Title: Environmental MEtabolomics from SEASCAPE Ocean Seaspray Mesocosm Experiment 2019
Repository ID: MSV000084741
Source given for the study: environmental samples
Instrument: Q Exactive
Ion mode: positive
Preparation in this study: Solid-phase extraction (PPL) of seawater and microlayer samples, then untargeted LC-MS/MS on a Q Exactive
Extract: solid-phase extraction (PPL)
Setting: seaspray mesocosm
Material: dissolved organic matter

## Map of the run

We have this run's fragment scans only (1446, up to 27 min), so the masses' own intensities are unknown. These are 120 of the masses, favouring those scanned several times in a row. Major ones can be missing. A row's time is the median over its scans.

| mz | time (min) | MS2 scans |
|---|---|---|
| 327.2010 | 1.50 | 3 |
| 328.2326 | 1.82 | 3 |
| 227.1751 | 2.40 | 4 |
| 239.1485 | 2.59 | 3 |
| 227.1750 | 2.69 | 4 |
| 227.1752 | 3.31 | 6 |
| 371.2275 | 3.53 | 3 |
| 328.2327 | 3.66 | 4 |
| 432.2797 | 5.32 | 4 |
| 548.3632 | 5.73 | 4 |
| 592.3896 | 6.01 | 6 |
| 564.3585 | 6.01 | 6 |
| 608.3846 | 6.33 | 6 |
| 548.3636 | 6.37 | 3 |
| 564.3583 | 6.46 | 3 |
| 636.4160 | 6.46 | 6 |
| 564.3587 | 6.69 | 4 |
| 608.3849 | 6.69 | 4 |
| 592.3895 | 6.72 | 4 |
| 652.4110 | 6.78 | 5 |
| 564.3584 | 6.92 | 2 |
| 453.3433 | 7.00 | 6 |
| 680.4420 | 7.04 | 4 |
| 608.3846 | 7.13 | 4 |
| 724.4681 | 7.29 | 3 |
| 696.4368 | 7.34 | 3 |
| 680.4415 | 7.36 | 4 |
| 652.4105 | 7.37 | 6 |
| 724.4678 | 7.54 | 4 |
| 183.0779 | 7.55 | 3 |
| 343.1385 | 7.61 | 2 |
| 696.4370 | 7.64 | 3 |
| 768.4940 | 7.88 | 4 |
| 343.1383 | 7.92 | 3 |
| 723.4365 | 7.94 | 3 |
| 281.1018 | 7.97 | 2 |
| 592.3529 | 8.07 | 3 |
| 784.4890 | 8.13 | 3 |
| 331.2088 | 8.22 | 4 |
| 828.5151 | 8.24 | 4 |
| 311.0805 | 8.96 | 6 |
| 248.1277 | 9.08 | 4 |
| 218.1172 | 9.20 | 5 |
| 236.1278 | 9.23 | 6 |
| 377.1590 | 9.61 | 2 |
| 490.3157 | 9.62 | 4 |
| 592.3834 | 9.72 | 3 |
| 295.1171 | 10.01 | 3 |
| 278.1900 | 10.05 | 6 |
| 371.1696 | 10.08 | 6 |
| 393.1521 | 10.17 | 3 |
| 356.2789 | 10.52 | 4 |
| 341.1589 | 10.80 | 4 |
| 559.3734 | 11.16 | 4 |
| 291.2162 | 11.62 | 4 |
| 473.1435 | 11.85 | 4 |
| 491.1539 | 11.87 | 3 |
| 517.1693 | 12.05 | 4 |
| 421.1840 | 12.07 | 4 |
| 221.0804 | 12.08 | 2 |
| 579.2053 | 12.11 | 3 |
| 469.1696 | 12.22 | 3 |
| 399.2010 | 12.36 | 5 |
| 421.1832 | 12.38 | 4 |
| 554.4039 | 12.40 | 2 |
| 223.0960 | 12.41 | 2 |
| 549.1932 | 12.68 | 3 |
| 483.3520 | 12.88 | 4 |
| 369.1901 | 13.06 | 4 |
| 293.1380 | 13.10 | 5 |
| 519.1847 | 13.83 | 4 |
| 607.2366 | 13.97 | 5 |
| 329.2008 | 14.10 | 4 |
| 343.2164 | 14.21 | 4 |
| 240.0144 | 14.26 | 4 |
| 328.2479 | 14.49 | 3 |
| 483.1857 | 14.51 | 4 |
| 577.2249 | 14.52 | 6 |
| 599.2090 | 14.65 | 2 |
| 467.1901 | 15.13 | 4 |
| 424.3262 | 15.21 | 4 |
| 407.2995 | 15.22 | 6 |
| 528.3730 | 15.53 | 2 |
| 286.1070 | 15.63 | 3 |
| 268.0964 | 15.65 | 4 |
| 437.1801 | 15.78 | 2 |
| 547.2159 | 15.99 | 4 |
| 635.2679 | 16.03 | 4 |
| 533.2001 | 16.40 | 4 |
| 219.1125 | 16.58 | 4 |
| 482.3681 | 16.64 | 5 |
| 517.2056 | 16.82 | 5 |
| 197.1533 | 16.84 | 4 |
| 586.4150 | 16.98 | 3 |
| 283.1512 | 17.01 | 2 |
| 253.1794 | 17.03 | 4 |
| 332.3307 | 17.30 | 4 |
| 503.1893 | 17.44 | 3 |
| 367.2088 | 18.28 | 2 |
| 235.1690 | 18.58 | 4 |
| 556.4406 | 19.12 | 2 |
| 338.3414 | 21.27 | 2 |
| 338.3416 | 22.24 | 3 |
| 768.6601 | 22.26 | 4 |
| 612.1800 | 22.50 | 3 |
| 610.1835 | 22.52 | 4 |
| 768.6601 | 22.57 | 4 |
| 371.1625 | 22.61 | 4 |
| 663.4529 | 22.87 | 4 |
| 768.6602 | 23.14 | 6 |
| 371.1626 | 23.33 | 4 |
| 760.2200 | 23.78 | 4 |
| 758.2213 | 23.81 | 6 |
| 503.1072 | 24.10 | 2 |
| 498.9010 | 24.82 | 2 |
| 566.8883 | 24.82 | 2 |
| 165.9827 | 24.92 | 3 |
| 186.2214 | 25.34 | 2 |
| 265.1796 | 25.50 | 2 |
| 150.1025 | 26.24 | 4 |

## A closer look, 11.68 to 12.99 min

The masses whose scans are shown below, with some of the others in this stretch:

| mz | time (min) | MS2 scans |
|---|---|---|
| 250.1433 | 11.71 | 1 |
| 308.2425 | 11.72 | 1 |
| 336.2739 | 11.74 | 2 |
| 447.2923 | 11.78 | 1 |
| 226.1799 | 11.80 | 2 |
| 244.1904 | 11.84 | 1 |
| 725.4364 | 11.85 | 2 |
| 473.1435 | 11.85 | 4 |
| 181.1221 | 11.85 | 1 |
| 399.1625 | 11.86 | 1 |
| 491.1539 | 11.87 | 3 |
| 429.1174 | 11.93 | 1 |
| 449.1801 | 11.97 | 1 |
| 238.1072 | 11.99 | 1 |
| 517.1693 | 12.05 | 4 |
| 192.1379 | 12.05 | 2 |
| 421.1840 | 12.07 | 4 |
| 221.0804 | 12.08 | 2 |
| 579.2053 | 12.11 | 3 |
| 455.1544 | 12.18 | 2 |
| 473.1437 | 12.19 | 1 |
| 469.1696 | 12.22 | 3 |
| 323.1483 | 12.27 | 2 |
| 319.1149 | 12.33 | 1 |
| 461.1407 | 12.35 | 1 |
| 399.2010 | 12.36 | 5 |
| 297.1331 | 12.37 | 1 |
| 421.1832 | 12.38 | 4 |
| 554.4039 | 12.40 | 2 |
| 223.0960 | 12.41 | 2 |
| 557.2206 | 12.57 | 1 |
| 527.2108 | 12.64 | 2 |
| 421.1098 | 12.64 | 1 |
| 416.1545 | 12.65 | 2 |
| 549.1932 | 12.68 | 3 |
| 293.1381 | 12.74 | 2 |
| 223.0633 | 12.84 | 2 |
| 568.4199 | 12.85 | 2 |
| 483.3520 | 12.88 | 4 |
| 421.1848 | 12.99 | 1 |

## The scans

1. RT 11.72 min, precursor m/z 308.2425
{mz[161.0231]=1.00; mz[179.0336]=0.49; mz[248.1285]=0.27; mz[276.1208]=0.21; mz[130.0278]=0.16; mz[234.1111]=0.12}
Ion formula probably C15H34NO5+. Another ion of the same compound would help confirm this.

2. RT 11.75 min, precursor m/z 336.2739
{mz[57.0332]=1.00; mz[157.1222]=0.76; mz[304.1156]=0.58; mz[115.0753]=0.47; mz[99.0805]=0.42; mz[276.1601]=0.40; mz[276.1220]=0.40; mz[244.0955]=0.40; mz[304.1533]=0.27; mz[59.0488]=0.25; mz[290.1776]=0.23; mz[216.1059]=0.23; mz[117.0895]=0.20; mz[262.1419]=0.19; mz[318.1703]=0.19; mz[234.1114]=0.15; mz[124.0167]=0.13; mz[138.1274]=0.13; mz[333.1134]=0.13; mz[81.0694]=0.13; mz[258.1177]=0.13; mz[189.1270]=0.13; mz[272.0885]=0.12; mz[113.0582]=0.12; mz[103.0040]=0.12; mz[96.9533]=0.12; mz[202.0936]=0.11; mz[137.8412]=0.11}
Fragment formulas: 157.1222 C9H17O2+, 115.0753 C6H11O2+, 57.0332 C3H5O+. Likely formula C17H34O5 ([M+NH4]+, ion C17H38NO5+).

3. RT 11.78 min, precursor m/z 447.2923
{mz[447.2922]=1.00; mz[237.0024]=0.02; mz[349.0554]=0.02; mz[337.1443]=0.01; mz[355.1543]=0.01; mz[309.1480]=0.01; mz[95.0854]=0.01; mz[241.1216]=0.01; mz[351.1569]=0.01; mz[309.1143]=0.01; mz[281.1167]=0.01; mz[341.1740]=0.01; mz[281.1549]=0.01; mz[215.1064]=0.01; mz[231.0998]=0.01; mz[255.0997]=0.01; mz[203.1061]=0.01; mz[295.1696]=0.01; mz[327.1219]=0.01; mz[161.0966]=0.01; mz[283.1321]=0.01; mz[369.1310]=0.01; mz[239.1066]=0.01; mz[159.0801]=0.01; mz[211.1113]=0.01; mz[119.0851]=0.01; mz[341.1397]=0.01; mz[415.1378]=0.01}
Ion formula C21H44NaO8+; adduct and structure open. Another ion of the same compound would help confirm this.

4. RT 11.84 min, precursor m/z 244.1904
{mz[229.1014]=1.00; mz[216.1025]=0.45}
Ion formula C13H26NO3+; adduct and structure open. A better scan would help confirm this.

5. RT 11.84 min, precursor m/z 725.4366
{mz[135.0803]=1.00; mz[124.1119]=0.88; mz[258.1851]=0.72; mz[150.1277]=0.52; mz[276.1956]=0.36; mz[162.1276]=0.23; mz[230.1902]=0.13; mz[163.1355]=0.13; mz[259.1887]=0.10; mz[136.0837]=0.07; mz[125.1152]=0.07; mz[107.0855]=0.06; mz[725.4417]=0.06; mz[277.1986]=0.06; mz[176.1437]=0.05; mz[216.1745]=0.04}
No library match. No formula scored well. By mass alone: 162.1276 C11H16N+, 150.1277 C10H16N+, 135.0803 C9H11O+, 124.1119 C8H14N+, 107.0855 C8H11+.

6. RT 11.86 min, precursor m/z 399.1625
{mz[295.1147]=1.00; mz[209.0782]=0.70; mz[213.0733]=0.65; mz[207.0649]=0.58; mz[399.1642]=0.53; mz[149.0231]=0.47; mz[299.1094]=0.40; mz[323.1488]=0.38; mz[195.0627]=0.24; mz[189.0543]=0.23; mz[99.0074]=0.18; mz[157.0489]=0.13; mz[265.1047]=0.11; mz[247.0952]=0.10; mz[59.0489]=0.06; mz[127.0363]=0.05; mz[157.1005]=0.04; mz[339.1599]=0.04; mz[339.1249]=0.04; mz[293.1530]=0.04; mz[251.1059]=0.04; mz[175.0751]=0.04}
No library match. Formula candidates: C17H28NaO9+, score 0.12. By mass alone: 99.0074 C4H3O3+, 59.0489 C3H7O+.

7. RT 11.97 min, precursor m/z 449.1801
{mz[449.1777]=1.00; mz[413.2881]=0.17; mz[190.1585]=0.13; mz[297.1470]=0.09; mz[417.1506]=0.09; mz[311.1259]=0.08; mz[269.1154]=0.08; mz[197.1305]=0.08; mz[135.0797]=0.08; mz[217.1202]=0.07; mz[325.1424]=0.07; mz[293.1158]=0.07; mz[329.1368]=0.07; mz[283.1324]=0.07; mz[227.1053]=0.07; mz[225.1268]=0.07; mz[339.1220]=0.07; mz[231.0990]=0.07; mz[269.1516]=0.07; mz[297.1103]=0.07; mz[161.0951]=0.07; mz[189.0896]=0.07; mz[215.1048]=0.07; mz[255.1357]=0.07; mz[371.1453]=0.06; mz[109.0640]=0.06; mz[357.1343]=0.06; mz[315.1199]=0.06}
Fragments: 297.1470 C19H21O3+, 135.0797 C9H11O+. Ion formula probably C23H29O9+.

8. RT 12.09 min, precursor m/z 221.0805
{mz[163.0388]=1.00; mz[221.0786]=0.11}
Ion formula C12H13O4+; adduct and structure open.

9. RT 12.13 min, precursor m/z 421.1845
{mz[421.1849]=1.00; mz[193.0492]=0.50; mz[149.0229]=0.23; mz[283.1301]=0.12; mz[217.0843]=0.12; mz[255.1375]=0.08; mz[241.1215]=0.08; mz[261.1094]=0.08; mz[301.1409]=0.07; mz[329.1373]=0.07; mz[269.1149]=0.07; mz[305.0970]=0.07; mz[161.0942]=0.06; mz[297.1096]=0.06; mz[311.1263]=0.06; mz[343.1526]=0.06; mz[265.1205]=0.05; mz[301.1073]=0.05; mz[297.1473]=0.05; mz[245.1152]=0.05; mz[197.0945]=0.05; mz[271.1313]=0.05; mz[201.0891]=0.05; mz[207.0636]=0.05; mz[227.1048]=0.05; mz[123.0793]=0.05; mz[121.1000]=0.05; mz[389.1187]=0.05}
Ion formula probably C22H29O8+. A better scan would help confirm this.

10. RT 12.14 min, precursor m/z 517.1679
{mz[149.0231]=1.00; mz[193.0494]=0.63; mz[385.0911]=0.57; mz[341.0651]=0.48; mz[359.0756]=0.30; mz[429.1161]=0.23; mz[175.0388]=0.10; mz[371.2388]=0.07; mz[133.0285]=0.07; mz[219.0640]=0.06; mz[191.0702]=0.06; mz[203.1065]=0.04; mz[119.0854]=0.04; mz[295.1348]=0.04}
Likely formula C26H28O11 ([M+H]+, ion C26H29O11+).
Ranked candidates for C26H28O11 [M+H]+: O=C1OCCOCCOCCOC(=O)c2ccc(cc2)C(=O)OCCOCCOC(=O)c2ccc1cc2 (in silico): 0.09; O=C1OCCOCCOCCOCCOC(=O)c2ccc(cc2)C(=O)OCCOC(=O)c2ccc1cc2 (in silico): 0.03; something else: 0.88

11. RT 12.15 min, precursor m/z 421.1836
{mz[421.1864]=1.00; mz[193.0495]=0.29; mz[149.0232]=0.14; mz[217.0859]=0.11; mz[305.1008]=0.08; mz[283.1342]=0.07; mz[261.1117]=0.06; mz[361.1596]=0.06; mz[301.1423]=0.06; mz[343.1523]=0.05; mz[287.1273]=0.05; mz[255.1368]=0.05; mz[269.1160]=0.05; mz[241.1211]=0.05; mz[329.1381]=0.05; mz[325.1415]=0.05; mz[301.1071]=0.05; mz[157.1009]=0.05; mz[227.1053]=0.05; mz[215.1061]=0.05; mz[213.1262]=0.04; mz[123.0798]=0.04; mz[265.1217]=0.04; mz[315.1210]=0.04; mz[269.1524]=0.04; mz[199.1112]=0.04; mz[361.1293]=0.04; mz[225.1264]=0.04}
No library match. No formula scored well. Neutral losses: C6H12O6 to 241.1211. By mass alone: 157.1009 C12H13+, 123.0798 C8H11O+.

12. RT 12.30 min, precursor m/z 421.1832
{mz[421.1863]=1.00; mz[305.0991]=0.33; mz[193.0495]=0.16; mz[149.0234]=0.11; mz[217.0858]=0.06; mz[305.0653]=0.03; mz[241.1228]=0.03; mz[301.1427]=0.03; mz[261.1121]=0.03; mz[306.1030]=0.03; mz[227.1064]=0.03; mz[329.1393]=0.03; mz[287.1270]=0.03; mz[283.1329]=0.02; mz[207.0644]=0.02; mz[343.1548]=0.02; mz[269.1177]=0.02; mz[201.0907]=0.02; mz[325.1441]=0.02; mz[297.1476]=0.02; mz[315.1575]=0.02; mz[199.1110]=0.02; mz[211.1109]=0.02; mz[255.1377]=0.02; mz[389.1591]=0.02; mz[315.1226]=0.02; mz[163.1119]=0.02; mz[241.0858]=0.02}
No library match. No formula scored well. By mass alone: 163.1119 C11H15O+.

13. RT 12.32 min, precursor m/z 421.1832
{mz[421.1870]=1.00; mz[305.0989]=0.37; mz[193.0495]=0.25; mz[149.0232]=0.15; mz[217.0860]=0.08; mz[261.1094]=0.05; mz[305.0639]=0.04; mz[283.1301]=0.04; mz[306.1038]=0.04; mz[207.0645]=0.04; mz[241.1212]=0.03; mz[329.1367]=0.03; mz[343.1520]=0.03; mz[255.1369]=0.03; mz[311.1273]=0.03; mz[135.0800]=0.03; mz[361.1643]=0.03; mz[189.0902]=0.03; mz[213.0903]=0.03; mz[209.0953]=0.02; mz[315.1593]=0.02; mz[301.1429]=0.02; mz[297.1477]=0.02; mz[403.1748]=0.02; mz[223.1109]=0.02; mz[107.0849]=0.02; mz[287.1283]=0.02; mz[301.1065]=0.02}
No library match. Formula candidates: C20H30NaO8+, score 0.15. By mass alone: 135.0800 C9H11O+, 107.0849 C8H11+.

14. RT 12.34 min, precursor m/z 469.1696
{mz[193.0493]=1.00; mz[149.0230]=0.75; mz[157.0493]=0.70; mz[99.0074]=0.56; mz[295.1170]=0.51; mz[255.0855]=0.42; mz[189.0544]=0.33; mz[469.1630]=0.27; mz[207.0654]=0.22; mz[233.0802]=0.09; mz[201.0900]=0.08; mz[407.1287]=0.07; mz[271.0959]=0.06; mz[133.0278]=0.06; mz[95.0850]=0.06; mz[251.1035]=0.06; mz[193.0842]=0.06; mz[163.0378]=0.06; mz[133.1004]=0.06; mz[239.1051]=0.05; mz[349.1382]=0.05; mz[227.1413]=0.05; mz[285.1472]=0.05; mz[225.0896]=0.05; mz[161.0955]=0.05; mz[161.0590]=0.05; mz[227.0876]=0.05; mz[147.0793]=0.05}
Fragment formulas: 193.0493 C10H9O4+, 157.0493 C7H9O4+, 149.0230 C8H5O3+, 99.0074 C4H3O3+. Likely formula C22H28O11 ([M+H]+, ion C22H29O11+).

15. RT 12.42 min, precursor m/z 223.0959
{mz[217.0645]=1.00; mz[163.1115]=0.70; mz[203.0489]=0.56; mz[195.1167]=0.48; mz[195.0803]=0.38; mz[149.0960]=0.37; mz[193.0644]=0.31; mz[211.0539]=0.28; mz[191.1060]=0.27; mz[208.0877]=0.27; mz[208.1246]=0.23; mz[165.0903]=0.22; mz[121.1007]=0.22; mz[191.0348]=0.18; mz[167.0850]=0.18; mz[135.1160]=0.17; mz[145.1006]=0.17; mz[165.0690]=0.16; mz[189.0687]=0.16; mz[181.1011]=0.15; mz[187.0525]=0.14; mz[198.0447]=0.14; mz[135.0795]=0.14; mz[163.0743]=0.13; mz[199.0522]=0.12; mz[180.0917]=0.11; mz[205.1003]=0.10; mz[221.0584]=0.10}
Ion formula probably C12H15O4+. A better scan would help confirm this.

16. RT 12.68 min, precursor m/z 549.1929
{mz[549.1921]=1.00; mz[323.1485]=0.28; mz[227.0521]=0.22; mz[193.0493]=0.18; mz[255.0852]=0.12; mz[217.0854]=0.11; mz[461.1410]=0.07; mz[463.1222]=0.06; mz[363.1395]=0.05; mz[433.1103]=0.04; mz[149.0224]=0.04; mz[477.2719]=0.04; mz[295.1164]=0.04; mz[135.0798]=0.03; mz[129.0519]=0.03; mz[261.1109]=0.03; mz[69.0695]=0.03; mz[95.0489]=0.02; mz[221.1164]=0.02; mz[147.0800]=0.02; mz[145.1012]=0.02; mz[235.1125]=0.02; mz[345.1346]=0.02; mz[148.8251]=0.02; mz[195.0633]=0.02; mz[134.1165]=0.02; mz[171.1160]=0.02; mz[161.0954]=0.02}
Fragment formulas: 461.1410 C21H26NaO10+, 323.1485 C17H23O6+, 255.0852 C12H15O6+, 227.0521 C8H12NaO6+, 217.0854 C13H13O3+, 193.0493 C10H9O4+. Likely formula C25H34O12 ([M+Na]+, ion C25H34NaO12+).

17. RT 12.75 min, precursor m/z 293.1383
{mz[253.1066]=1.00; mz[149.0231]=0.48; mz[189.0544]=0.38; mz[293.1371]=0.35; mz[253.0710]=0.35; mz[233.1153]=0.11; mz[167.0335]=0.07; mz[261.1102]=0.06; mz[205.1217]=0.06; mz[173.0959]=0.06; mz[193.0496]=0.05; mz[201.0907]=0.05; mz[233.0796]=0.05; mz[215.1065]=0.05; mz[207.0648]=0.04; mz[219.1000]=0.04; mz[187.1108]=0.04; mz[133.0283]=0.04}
Peaks explained: 253.1066 C13H17O5+, 149.0231 C8H5O3+. Ion formula probably C16H21O5+.

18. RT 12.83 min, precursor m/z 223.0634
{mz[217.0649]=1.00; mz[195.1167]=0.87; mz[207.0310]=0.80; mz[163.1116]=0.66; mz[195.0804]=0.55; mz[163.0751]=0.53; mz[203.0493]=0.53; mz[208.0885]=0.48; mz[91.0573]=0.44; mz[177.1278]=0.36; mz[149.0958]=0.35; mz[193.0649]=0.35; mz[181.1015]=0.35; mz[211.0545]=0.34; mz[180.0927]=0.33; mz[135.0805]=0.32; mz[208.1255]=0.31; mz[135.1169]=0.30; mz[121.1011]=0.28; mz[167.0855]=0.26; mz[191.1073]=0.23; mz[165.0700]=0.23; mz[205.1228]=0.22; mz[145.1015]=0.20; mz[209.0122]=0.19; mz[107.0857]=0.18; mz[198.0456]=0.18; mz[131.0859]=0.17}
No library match. No formula scored well. By mass alone: 165.0700 C13H9+, 135.0805 C9H11O+, 107.0857 C8H11+.

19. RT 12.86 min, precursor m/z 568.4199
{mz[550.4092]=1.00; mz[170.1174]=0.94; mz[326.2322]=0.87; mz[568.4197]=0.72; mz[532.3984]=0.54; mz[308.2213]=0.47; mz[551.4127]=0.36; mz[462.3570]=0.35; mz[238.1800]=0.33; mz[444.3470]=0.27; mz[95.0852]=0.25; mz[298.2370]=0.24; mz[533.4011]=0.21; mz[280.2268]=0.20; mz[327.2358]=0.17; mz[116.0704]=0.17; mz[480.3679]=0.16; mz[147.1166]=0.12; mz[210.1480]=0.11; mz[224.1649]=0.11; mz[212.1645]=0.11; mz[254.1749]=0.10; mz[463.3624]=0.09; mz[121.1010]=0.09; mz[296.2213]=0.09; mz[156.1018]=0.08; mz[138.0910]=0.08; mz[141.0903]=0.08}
Fragment formulas: 550.4092 C32H56NO6+, 532.3984 C32H54NO5+, 462.3570 C28H48NO4+, 326.2322 C18H32NO4+, 308.2213 C18H30NO3+, 170.1174 C9H16NO2+. Ion formula C32H58NO7+; adduct and structure open.

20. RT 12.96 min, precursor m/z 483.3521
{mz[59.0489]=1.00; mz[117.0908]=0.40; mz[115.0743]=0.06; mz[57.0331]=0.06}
Fragments: 117.0908 C6H13O2+, 115.0743 C6H11O2+, 59.0489 C3H7O+, 57.0331 C3H5O+. [M+H]+ of C24H50O9, probably PPG (8), CC(O)COC(C)COC(C)COC(C)COC(C)COC(C)COC(C)COC(C)CO. Likely class: Organooxygen compounds.
Ranked candidates for C24H50O9 [M+H]+: PPG (8), CC(O)COC(C)COC(C)COC(C)COC(C)COC(C)COC(C)COC(C)CO: 0.77; CC(O)COC(C)COC(C)COC(C)COCC(C)OCC(C)OCC(C)OCC(C)O: 0.04; something else: 0.19

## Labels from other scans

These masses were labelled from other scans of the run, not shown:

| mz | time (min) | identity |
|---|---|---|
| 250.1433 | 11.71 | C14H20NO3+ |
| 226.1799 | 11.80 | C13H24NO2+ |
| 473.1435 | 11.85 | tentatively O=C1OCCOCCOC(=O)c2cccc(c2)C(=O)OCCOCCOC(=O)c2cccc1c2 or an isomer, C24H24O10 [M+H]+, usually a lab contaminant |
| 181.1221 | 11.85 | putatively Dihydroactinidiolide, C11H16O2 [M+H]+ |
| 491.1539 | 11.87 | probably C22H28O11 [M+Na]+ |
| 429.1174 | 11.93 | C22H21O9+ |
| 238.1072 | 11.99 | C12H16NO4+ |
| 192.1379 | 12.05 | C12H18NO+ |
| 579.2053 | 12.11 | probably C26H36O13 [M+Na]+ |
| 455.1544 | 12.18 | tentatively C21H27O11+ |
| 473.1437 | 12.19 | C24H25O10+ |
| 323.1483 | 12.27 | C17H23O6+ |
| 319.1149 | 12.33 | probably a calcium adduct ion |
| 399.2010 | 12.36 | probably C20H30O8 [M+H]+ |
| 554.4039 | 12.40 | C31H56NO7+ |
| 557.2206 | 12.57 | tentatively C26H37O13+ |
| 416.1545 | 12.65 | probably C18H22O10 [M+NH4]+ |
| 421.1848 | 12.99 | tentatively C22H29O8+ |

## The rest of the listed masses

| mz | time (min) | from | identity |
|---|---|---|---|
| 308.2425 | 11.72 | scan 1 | tentatively C15H34NO5+ |
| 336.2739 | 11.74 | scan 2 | probably C17H34O5 [M+NH4]+ |
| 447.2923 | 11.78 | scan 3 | probably C21H44NaO8+ |
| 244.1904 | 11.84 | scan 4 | probably C13H26NO3+ |
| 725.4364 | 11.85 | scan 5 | unlabelled |
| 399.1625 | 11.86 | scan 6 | unlabelled |
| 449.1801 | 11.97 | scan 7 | tentatively C23H29O9+ |
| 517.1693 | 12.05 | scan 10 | probably C26H28O11 [M+H]+ |
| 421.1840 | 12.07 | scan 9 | tentatively C22H29O8+ |
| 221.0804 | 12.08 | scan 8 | C12H13O4+ |
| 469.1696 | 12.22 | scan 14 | probably C22H28O11 [M+H]+ |
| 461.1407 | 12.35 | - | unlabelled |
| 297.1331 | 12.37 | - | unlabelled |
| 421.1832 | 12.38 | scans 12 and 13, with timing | probably [M+Na]+ of the molecule that gives 399.2010 (C20H30O8) |
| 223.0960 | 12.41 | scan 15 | tentatively C12H15O4+ |
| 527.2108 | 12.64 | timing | probably [M+H]+ of the molecule that gives 549.1932 (C25H34O12) |
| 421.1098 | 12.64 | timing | probably [M+Na]+ of the molecule that gives 416.1545 (C18H22O10) |
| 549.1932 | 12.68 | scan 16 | probably C25H34O12 [M+Na]+ |
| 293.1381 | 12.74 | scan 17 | tentatively C16H21O5+ |
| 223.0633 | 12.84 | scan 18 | unlabelled |
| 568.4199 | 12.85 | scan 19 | C32H58NO7+ |
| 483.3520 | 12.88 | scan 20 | likely PPG (8), C24H50O9 [M+H]+, usually a lab contaminant |

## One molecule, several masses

- At 12.36 min, 2 masses probably come from one molecule, C20H30O8: 399.2010 [M+H]+ and 421.1832 [M+Na]+.
- At 12.65 min, 2 masses probably come from one molecule, C18H22O10: 416.1545 [M+NH4]+ and 421.1098 [M+Na]+.
- At 12.68 min, 2 masses probably come from one molecule, C25H34O12: 549.1932 [M+Na]+ and 527.2108 [M+H]+.